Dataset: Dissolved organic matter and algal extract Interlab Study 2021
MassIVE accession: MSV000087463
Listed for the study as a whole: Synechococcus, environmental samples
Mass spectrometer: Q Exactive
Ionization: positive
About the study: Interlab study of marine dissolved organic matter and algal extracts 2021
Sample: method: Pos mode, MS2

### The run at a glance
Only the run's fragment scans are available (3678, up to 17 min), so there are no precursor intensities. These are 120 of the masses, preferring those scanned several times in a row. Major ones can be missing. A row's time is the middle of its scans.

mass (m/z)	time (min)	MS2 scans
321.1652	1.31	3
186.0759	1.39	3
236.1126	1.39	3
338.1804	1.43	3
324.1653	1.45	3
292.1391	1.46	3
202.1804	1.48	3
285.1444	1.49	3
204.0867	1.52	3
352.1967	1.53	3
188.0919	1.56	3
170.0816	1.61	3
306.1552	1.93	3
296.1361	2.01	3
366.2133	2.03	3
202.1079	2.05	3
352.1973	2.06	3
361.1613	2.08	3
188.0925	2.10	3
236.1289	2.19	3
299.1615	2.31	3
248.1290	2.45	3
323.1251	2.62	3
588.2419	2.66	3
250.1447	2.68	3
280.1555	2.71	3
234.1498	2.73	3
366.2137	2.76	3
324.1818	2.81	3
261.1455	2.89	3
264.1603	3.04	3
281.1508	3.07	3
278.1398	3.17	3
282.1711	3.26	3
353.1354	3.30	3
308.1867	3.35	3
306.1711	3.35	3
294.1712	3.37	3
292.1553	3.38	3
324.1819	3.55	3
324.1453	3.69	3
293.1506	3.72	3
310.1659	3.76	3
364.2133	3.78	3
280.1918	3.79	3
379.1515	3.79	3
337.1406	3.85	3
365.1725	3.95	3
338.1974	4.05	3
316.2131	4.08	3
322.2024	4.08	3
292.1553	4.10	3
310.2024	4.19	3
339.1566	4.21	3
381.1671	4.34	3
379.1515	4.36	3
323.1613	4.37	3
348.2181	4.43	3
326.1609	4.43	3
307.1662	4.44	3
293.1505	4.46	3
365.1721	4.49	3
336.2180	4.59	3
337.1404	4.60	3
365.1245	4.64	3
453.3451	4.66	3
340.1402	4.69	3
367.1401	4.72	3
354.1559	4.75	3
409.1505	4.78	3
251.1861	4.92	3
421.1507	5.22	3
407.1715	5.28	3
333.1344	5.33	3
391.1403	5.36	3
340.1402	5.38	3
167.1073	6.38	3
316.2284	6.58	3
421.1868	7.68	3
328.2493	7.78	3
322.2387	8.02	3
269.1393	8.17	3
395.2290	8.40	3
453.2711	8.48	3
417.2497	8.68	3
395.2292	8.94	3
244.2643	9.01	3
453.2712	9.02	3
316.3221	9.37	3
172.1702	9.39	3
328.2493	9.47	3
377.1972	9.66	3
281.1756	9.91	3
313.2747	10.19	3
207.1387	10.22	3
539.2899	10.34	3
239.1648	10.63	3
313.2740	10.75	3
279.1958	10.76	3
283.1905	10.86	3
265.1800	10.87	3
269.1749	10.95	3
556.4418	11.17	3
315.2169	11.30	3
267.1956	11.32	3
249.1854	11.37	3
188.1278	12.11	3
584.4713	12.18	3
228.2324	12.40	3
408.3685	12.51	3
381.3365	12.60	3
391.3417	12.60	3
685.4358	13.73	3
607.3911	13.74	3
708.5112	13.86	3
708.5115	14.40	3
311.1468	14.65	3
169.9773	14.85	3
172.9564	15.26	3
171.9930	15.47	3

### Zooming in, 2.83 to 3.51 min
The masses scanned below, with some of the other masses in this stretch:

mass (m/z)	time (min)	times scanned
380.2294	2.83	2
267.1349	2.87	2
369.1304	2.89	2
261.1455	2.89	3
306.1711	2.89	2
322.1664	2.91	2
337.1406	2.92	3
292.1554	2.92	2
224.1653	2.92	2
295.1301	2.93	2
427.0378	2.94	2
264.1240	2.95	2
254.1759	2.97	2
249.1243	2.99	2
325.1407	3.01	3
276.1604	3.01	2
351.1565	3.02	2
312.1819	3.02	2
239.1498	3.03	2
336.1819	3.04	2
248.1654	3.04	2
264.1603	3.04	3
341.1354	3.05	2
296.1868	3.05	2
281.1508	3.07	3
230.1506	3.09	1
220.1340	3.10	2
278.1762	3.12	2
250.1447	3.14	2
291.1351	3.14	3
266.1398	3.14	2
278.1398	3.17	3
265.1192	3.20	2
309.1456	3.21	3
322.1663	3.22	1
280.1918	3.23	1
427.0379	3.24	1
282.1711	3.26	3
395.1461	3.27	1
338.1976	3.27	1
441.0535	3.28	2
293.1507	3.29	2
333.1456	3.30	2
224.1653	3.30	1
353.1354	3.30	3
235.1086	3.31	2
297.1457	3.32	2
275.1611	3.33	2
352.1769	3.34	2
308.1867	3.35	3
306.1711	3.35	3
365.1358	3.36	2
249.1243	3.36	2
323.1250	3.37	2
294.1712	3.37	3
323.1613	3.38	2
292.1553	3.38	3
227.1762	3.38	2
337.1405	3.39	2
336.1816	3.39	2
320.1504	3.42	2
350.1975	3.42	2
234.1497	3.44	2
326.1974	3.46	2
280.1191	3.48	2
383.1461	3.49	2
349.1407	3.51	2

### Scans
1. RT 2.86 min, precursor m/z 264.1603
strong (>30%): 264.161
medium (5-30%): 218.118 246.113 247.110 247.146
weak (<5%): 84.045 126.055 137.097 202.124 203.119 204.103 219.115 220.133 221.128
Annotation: Best ion formula, uncertain: C15H22NO3+.

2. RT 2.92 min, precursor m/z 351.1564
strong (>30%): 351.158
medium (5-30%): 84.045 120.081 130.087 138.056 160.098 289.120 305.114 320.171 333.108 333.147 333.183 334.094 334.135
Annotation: Best ion formula, uncertain: C17H23N2O6+. (p = 0.57).
Annotated peaks: 351.158 precursor | 333.147 C17H21N2O5+ (loss of H2O) | 305.114 C15H17N2O5+ (loss of C2H6O) | 289.120 C15H17N2O4+ (loss of C2H6O2) | 160.098 C7H14NO3+ | 138.056 C7H8NO2+ | 130.087 C6H12NO2+ | 120.081 C8H10N+ | 84.045 C4H6NO+

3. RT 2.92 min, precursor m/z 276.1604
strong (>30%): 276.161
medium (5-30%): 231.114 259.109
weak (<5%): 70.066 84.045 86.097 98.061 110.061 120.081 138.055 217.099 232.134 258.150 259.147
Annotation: Best ion formula, uncertain: C16H22NO3+. (p = 0.68).
Annotated peaks: 276.161 precursor | 258.150 C16H20NO2+ (loss of H2O) | 232.134 C14H18NO2+ (loss of C2H4O) | 138.055 C7H8NO2+ | 120.081 C8H10N+ | 110.061 C6H8NO+ | 98.061 C5H8NO+ | 86.097 C5H12N+ | 84.045 C4H6NO+ | 70.066 C4H8N+

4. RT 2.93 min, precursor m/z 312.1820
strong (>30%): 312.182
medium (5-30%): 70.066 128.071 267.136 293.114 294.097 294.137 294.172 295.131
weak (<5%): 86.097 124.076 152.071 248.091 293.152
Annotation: Best ion formula, uncertain: C16H26NO5+. Another ion of the same compound would help confirm this. (p = 0.65).
Annotated peaks: 312.182 precursor | 294.172 C16H24NO4+ (loss of H2O) | 152.071 C8H10NO2+ | 128.071 C6H10NO2+ | 124.076 C7H10NO+ | 86.097 C5H12N+ | 70.066 C4H8N+

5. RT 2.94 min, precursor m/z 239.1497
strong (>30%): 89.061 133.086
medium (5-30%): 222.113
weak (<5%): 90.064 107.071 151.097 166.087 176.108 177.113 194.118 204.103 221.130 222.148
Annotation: Likely pentaethylene glycol, OCCOCCOCCOCCOCCO (C10H22O6, [M+H]+). (p = 0.87). Class: Organooxygen compounds.
Chance of each structure for C10H22O6 [M+H]+: pentaethylene glycol, OCCOCCOCCOCCOCCO (87%) | other (13%)
Annotated peaks: 89.061 C4H9O2+ (piece *CCOCCO)

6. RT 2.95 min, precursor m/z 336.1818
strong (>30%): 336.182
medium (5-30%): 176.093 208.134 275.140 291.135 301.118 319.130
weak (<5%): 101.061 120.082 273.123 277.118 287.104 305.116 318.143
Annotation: Low-mass fragments fit 120.082 C8H10N+, 101.061 C5H9O2+.

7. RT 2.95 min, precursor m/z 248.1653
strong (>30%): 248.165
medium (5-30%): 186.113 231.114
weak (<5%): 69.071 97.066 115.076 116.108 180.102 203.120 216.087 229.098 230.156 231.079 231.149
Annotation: Best ion formula, uncertain: C15H22NO2+.

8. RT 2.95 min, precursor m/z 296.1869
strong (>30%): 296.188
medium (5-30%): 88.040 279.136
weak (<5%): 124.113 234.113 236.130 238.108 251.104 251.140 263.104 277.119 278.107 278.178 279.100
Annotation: Best ion formula, uncertain: C16H26NO4+. This scan alone may not settle the call. (p = 0.84).
Annotated peaks: 296.188 precursor | 278.178 C16H24NO3+ (loss of H2O) | 238.108 C12H16NO4+ (loss of C4H10) | 236.130 C13H18NO3+ (loss of C3H8O) | 234.113 C13H16NO3+ | 124.113 C8H14N+ | 88.040 C3H6NO2+

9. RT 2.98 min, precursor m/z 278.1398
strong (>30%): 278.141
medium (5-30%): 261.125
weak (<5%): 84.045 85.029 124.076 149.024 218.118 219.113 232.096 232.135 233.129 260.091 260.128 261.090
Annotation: Ion C15H20NO4+, likely [M+H]+ of C15H19NO4; structure open. (p = 0.80).
Annotated peaks: 278.141 precursor | 260.128 C15H18NO3+ (loss of H2O) | 232.135 C14H18NO2+ (loss of CH2O2) | 232.096 C13H14NO3+ (loss of C2H6O) | 218.118 C13H16NO2+ (loss of C2H4O2) | 149.024 C8H5O3+ | 124.076 C7H10NO+ | 85.029 C4H5O2+ | 84.045 C4H6NO+

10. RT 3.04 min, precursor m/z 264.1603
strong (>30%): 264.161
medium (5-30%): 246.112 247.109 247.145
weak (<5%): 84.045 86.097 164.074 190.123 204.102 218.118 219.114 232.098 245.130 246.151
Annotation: Ion C15H22NO3+, likely [M+H]+ of C15H21NO3; structure open. (p = 0.83).
Annotated peaks: 264.161 precursor | 246.151 C15H20NO2+ (loss of H2O) | 218.118 C13H16NO2+ (loss of C2H6O) | 204.102 C12H14NO2+ (loss of C3H8O) | 190.123 C12H16NO+ (loss of C3H6O2) | 86.097 C5H12N+ | 84.045 C4H6NO+

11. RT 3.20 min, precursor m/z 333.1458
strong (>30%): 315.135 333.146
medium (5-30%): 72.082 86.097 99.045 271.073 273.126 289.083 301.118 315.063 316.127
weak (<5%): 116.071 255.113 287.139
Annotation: Best ion formula, uncertain: C17H21N2O5+. (p = 0.88).
Annotated peaks: 333.146 precursor | 315.135 C17H19N2O4+ (loss of H2O) | 301.118 C16H17N2O4+ (loss of CH4O) | 289.083 C14H13N2O5+ (loss of C3H8) | 287.139 C16H19N2O3+ (loss of CH2O2) | 273.126 C15H17N2O3+ (loss of C2H4O2) | 271.073 C14H11N2O4+ | 255.113 C15H15N2O2+ (loss of C2H6O3) | 116.071 C5H10NO2+ | 99.045 C5H7O2+ | 86.097 C5H12N+ | 72.082 C4H10N+

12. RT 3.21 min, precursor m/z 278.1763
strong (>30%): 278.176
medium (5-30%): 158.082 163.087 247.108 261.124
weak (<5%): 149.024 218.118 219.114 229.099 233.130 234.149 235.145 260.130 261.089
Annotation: Best ion formula, uncertain: C16H24NO3+.

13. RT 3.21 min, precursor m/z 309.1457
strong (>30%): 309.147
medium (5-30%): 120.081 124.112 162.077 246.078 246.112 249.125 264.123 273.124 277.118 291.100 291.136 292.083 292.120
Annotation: Ion C15H21N2O5+, likely [M+H]+ of C15H20N2O5; structure open. (p = 0.78).
Annotated peaks: 309.147 precursor | 292.120 C15H18NO5+ (loss of NH3) | 291.136 C15H19N2O4+ (loss of H2O) | 277.118 C14H17N2O4+ (loss of CH4O) | 273.124 C15H17N2O3+ (loss of 2 H2O) | 264.123 C14H18NO4+ (loss of CH3NO) | 249.125 C13H17N2O3+ (loss of C2H4O2) | 246.112 C14H16NO3+ (loss of CH5NO2) | 246.078 C13H12NO4+ | 162.077 C6H12NO4+ | 124.112 C8H14N+ | 120.081 C8H10N+

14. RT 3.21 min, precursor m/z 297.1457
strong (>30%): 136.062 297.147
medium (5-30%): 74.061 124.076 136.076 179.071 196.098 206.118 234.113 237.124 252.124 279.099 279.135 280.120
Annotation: Ion C14H21N2O5+, likely [M+H]+ of C14H20N2O5; structure open. (p = 0.84).
Annotated peaks: 297.147 precursor | 280.120 C14H18NO5+ (loss of NH3) | 279.135 C14H19N2O4+ (loss of H2O) | 252.124 C13H18NO4+ (loss of CH3NO) | 237.124 C12H17N2O3+ (loss of C2H4O2) | 234.113 C13H16NO3+ (loss of CH5NO2) | 206.118 C12H16NO2+ (loss of C2H5NO3) | 196.098 C10H14NO3+ | 179.071 C10H11O3+ | 136.076 C8H10NO+ | 124.076 C7H10NO+ | 74.061 C3H8NO+

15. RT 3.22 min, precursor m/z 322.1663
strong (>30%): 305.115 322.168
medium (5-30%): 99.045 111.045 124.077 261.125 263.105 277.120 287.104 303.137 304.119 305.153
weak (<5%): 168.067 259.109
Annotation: Reads as metal adduct ion. (p = 0.53)

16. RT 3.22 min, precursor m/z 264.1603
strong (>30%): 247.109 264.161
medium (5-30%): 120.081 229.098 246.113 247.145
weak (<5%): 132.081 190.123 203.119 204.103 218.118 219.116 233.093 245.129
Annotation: Ion formula C15H22NO3+; adduct and structure open. This scan alone may not settle the call.

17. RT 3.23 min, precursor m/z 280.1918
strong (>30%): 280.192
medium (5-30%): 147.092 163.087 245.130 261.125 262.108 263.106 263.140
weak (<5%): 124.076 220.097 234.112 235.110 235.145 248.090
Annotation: No annotation.

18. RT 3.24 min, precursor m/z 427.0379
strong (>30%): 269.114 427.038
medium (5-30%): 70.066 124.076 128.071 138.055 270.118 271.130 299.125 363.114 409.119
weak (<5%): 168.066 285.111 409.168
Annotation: Low-mass fragments fit 70.066 C4H8N+.

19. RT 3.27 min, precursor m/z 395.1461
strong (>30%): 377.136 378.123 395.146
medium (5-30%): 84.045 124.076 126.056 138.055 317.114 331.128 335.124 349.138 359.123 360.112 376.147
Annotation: Best ion formula, uncertain: C18H23N2O8+. This scan alone may not settle the call. (p = 0.77).
Annotated peaks: 395.146 precursor | 377.136 C18H21N2O7+ (loss of H2O) | 360.112 C18H18NO7+ (loss of H2O + NH3) | 359.123 C18H19N2O6+ (loss of 2 H2O) | 335.124 C16H19N2O6+ (loss of C2H4O2) | 317.114 C16H17N2O5+ (loss of C2H6O3) | 138.055 C7H8NO2+ | 126.056 C6H8NO2+ | 124.076 C7H10NO+ | 84.045 C4H6NO+

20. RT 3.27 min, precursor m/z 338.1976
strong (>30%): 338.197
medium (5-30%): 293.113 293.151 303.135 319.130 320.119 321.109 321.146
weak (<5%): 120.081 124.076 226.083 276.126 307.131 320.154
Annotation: Best ion formula, uncertain: C18H28NO5+. Another ion of the same compound would help confirm this.

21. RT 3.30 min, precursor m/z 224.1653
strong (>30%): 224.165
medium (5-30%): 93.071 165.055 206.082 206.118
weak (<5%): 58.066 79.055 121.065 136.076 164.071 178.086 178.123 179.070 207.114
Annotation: Best ion formula, uncertain: C13H22NO2+. This scan alone may not settle the call.

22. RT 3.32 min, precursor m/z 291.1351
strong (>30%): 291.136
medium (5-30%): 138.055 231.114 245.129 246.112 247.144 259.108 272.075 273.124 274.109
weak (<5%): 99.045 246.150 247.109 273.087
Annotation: Ion formula C15H19N2O4+; adduct and structure open. (p = 0.96).
Annotated peaks: 291.136 precursor | 274.109 C15H16NO4+ (loss of NH3) | 273.124 C15H17N2O3+ (loss of H2O) | 259.108 C14H15N2O3+ (loss of CH4O) | 247.144 C14H19N2O2+ (loss of CO2) | 247.109 C13H15N2O3+ (loss of C2H4O) | 246.112 C14H16NO3+ (loss of CH3NO) | 245.129 C14H17N2O2+ (loss of CH2O2) | 231.114 C13H15N2O2+ (loss of C2H4O2) | 138.055 C7H8NO2+ | 99.045 C5H7O2+

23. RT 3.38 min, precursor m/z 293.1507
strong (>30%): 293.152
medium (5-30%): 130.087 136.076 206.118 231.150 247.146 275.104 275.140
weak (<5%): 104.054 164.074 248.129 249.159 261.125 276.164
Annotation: Ion formula C15H21N2O4+; adduct and structure open. (p = 0.98).
Annotated peaks: 293.152 precursor | 275.140 C15H19N2O3+ (loss of H2O) | 261.125 C14H17N2O3+ (loss of CH4O) | 249.159 C14H21N2O2+ (loss of CO2) | 248.129 C14H18NO3+ (loss of CH3NO) | 247.146 C14H19N2O2+ (loss of CH2O2) | 231.150 C14H19N2O+ (loss of CH2O3) | 206.118 C12H16NO2+ (loss of C3H5NO2) | 136.076 C8H10NO+ | 130.087 C6H12NO2+

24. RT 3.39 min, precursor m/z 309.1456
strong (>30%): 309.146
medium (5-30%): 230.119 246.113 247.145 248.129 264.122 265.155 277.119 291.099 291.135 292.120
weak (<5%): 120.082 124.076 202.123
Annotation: Ion formula C15H21N2O5+; adduct and structure open. (p = 1.00).
Annotated peaks: 309.146 precursor | 292.120 C15H18NO5+ (loss of NH3) | 291.135 C15H19N2O4+ (loss of H2O) | 277.119 C14H17N2O4+ (loss of CH4O) | 265.155 C14H21N2O3+ (loss of CO2) | 248.129 C14H18NO3+ (loss of CH3NO2) | 247.145 C14H19N2O2+ (loss of CH2O3) | 246.113 C14H16NO3+ (loss of CH5NO2) | 230.119 C14H16NO2+ (loss of CH5NO3) | 202.123 C13H16NO+ | 124.076 C7H10NO+ | 120.082 C8H10N+

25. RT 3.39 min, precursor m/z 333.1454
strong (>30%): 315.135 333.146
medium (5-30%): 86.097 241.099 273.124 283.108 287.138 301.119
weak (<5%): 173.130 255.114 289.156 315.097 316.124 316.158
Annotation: Ion formula C17H21N2O5+; adduct and structure open. (p = 0.97).
Annotated peaks: 333.146 precursor | 315.135 C17H19N2O4+ (loss of H2O) | 301.119 C16H17N2O4+ (loss of CH4O) | 289.156 C16H21N2O3+ (loss of CO2) | 283.108 C16H15N2O3+ | 273.124 C15H17N2O3+ (loss of C2H4O2) | 255.114 C15H15N2O2+ (loss of C2H6O3) | 241.099 C14H13N2O2+ (loss of C3H8O3) | 86.097 C5H12N+

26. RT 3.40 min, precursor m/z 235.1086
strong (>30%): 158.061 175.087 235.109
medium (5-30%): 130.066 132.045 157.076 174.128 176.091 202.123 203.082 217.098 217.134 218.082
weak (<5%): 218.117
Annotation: Ion formula C12H15N2O3+; adduct and structure open. (p = 1.00).
Annotated peaks: 235.109 precursor | 218.082 C12H12NO3+ (loss of NH3) | 217.098 C12H13N2O2+ (loss of H2O) | 203.082 C11H11N2O2+ (loss of CH4O) | 175.087 C10H11N2O+ (loss of C2H4O2) | 158.061 C10H8NO+ (loss of C2H7NO2) | 157.076 C10H9N2+ (loss of C2H6O3) | 132.045 C8H6NO+ | 130.066 C9H8N+

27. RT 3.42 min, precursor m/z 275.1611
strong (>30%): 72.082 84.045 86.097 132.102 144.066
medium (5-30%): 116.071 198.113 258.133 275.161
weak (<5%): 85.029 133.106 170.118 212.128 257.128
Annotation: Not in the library, but it fragments like gamma-Glutamylleucine (CC(C)CC(NC(=O)CCC(N)C(=O)O)C(=O)O) offset by +14.0157 = +CH2. (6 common, 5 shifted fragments) Ion C12H23N2O5+, neutral C12H22N2O5. Most simply one more CH2 (methylated form or homolog), position undetermined. Treat the relationship as a lead only.
Annotated peaks: 275.161 precursor | 258.133 C12H20NO5+ (loss of NH3) | 212.128 C11H18NO3+ (loss of CH5NO2) | 198.113 C10H16NO3+ (loss of C2H7NO2) | 170.118 C9H16NO2+ | 144.066 C6H10NO3+ | 132.102 C6H14NO2+ | 116.071 C5H10NO2+ | 86.097 C5H12N+ | 84.045 C4H6NO+

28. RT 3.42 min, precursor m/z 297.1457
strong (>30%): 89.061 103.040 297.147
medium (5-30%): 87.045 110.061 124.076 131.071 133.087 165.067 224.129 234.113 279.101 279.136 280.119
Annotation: Ion C14H21N2O5+, likely [M+NH4]+ of C14H17NO5; structure open. (p = 0.70).
Annotated peaks: 297.147 precursor | 280.119 C14H18NO5+ (loss of NH3) | 279.136 C14H19N2O4+ (loss of H2O) | 234.113 C13H16NO3+ (loss of CH5NO2) | 224.129 C12H18NO3+ (loss of C2H3NO2) | 165.067 C8H9N2O2+ | 131.071 C6H11O3+ | 124.076 C7H10NO+ | 110.061 C6H8NO+ | 103.040 C4H7O3+ | 89.061 C4H9O2+ | 87.045 C4H7O2+

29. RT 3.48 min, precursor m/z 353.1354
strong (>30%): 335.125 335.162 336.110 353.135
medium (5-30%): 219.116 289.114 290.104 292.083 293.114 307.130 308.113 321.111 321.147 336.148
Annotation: Best ion formula, uncertain: C16H21N2O7+. (p = 0.82).
Annotated peaks: 353.135 precursor | 336.110 C16H18NO7+ (loss of NH3) | 335.125 C16H19N2O6+ (loss of H2O) | 321.111 C15H17N2O6+ (loss of CH4O) | 308.113 C15H18NO6+ (loss of CH3NO) | 307.130 C15H19N2O5+ (loss of CH2O2) | 293.114 C14H17N2O5+ (loss of C2H4O2) | 292.083 C14H14NO6+ (loss of C2H7NO) | 290.104 C15H16NO5+ (loss of CH5NO2)

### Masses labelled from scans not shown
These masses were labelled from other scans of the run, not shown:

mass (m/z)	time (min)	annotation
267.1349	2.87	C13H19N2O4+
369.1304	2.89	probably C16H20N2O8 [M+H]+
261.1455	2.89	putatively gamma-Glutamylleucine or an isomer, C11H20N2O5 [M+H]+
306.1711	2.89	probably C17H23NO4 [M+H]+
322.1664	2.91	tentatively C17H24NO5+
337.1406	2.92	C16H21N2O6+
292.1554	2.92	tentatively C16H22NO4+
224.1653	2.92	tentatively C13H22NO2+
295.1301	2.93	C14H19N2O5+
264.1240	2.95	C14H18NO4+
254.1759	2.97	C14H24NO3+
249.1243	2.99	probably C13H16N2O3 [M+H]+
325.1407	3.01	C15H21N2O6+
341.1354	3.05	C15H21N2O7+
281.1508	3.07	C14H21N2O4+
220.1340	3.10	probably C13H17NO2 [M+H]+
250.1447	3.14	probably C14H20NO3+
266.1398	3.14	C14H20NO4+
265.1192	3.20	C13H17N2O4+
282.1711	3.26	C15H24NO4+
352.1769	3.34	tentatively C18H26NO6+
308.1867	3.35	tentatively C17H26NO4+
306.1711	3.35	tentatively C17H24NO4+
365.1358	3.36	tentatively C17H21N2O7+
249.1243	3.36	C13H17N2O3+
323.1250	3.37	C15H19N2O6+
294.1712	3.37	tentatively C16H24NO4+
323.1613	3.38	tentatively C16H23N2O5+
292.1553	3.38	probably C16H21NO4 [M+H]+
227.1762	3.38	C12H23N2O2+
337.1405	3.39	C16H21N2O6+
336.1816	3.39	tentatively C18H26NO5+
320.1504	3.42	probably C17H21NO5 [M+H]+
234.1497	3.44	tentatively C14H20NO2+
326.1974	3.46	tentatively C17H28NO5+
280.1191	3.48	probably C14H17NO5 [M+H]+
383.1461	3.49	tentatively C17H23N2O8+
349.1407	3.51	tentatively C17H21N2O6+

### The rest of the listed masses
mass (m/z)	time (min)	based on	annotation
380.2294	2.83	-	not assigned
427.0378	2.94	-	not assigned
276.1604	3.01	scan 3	tentatively C16H22NO3+
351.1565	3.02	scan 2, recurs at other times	tentatively C17H23N2O6+ (perhaps background, or a peak's tail)
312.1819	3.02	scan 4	tentatively C16H26NO5+
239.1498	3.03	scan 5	likely pentaethylene glycol, C10H22O6 [M+H]+, usually a lab contaminant
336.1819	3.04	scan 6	not assigned
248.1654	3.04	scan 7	tentatively C15H22NO2+
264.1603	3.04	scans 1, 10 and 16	probably C15H21NO3 [M+H]+
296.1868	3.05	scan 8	tentatively C16H26NO4+
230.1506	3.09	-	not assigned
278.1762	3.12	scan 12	tentatively C16H24NO3+
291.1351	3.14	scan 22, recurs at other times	C15H19N2O4+ (perhaps background, or a peak's tail)
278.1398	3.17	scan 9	probably C15H19NO4 [M+H]+
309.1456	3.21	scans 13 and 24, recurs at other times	probably C15H20N2O5 [M+H]+ (perhaps background, or a peak's tail)
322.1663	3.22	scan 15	probably a metal adduct ion
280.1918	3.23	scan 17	not assigned
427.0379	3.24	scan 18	not assigned
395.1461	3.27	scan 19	tentatively C18H23N2O8+
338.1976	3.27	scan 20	tentatively C18H28NO5+
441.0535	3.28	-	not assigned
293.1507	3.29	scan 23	C15H21N2O4+
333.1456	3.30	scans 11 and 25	tentatively C17H21N2O5+
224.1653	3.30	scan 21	tentatively C13H22NO2+
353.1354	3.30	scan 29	tentatively C16H21N2O7+
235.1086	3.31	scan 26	C12H15N2O3+
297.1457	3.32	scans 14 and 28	probably C14H20N2O5 [M+H]+
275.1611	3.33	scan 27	C12H23N2O5+
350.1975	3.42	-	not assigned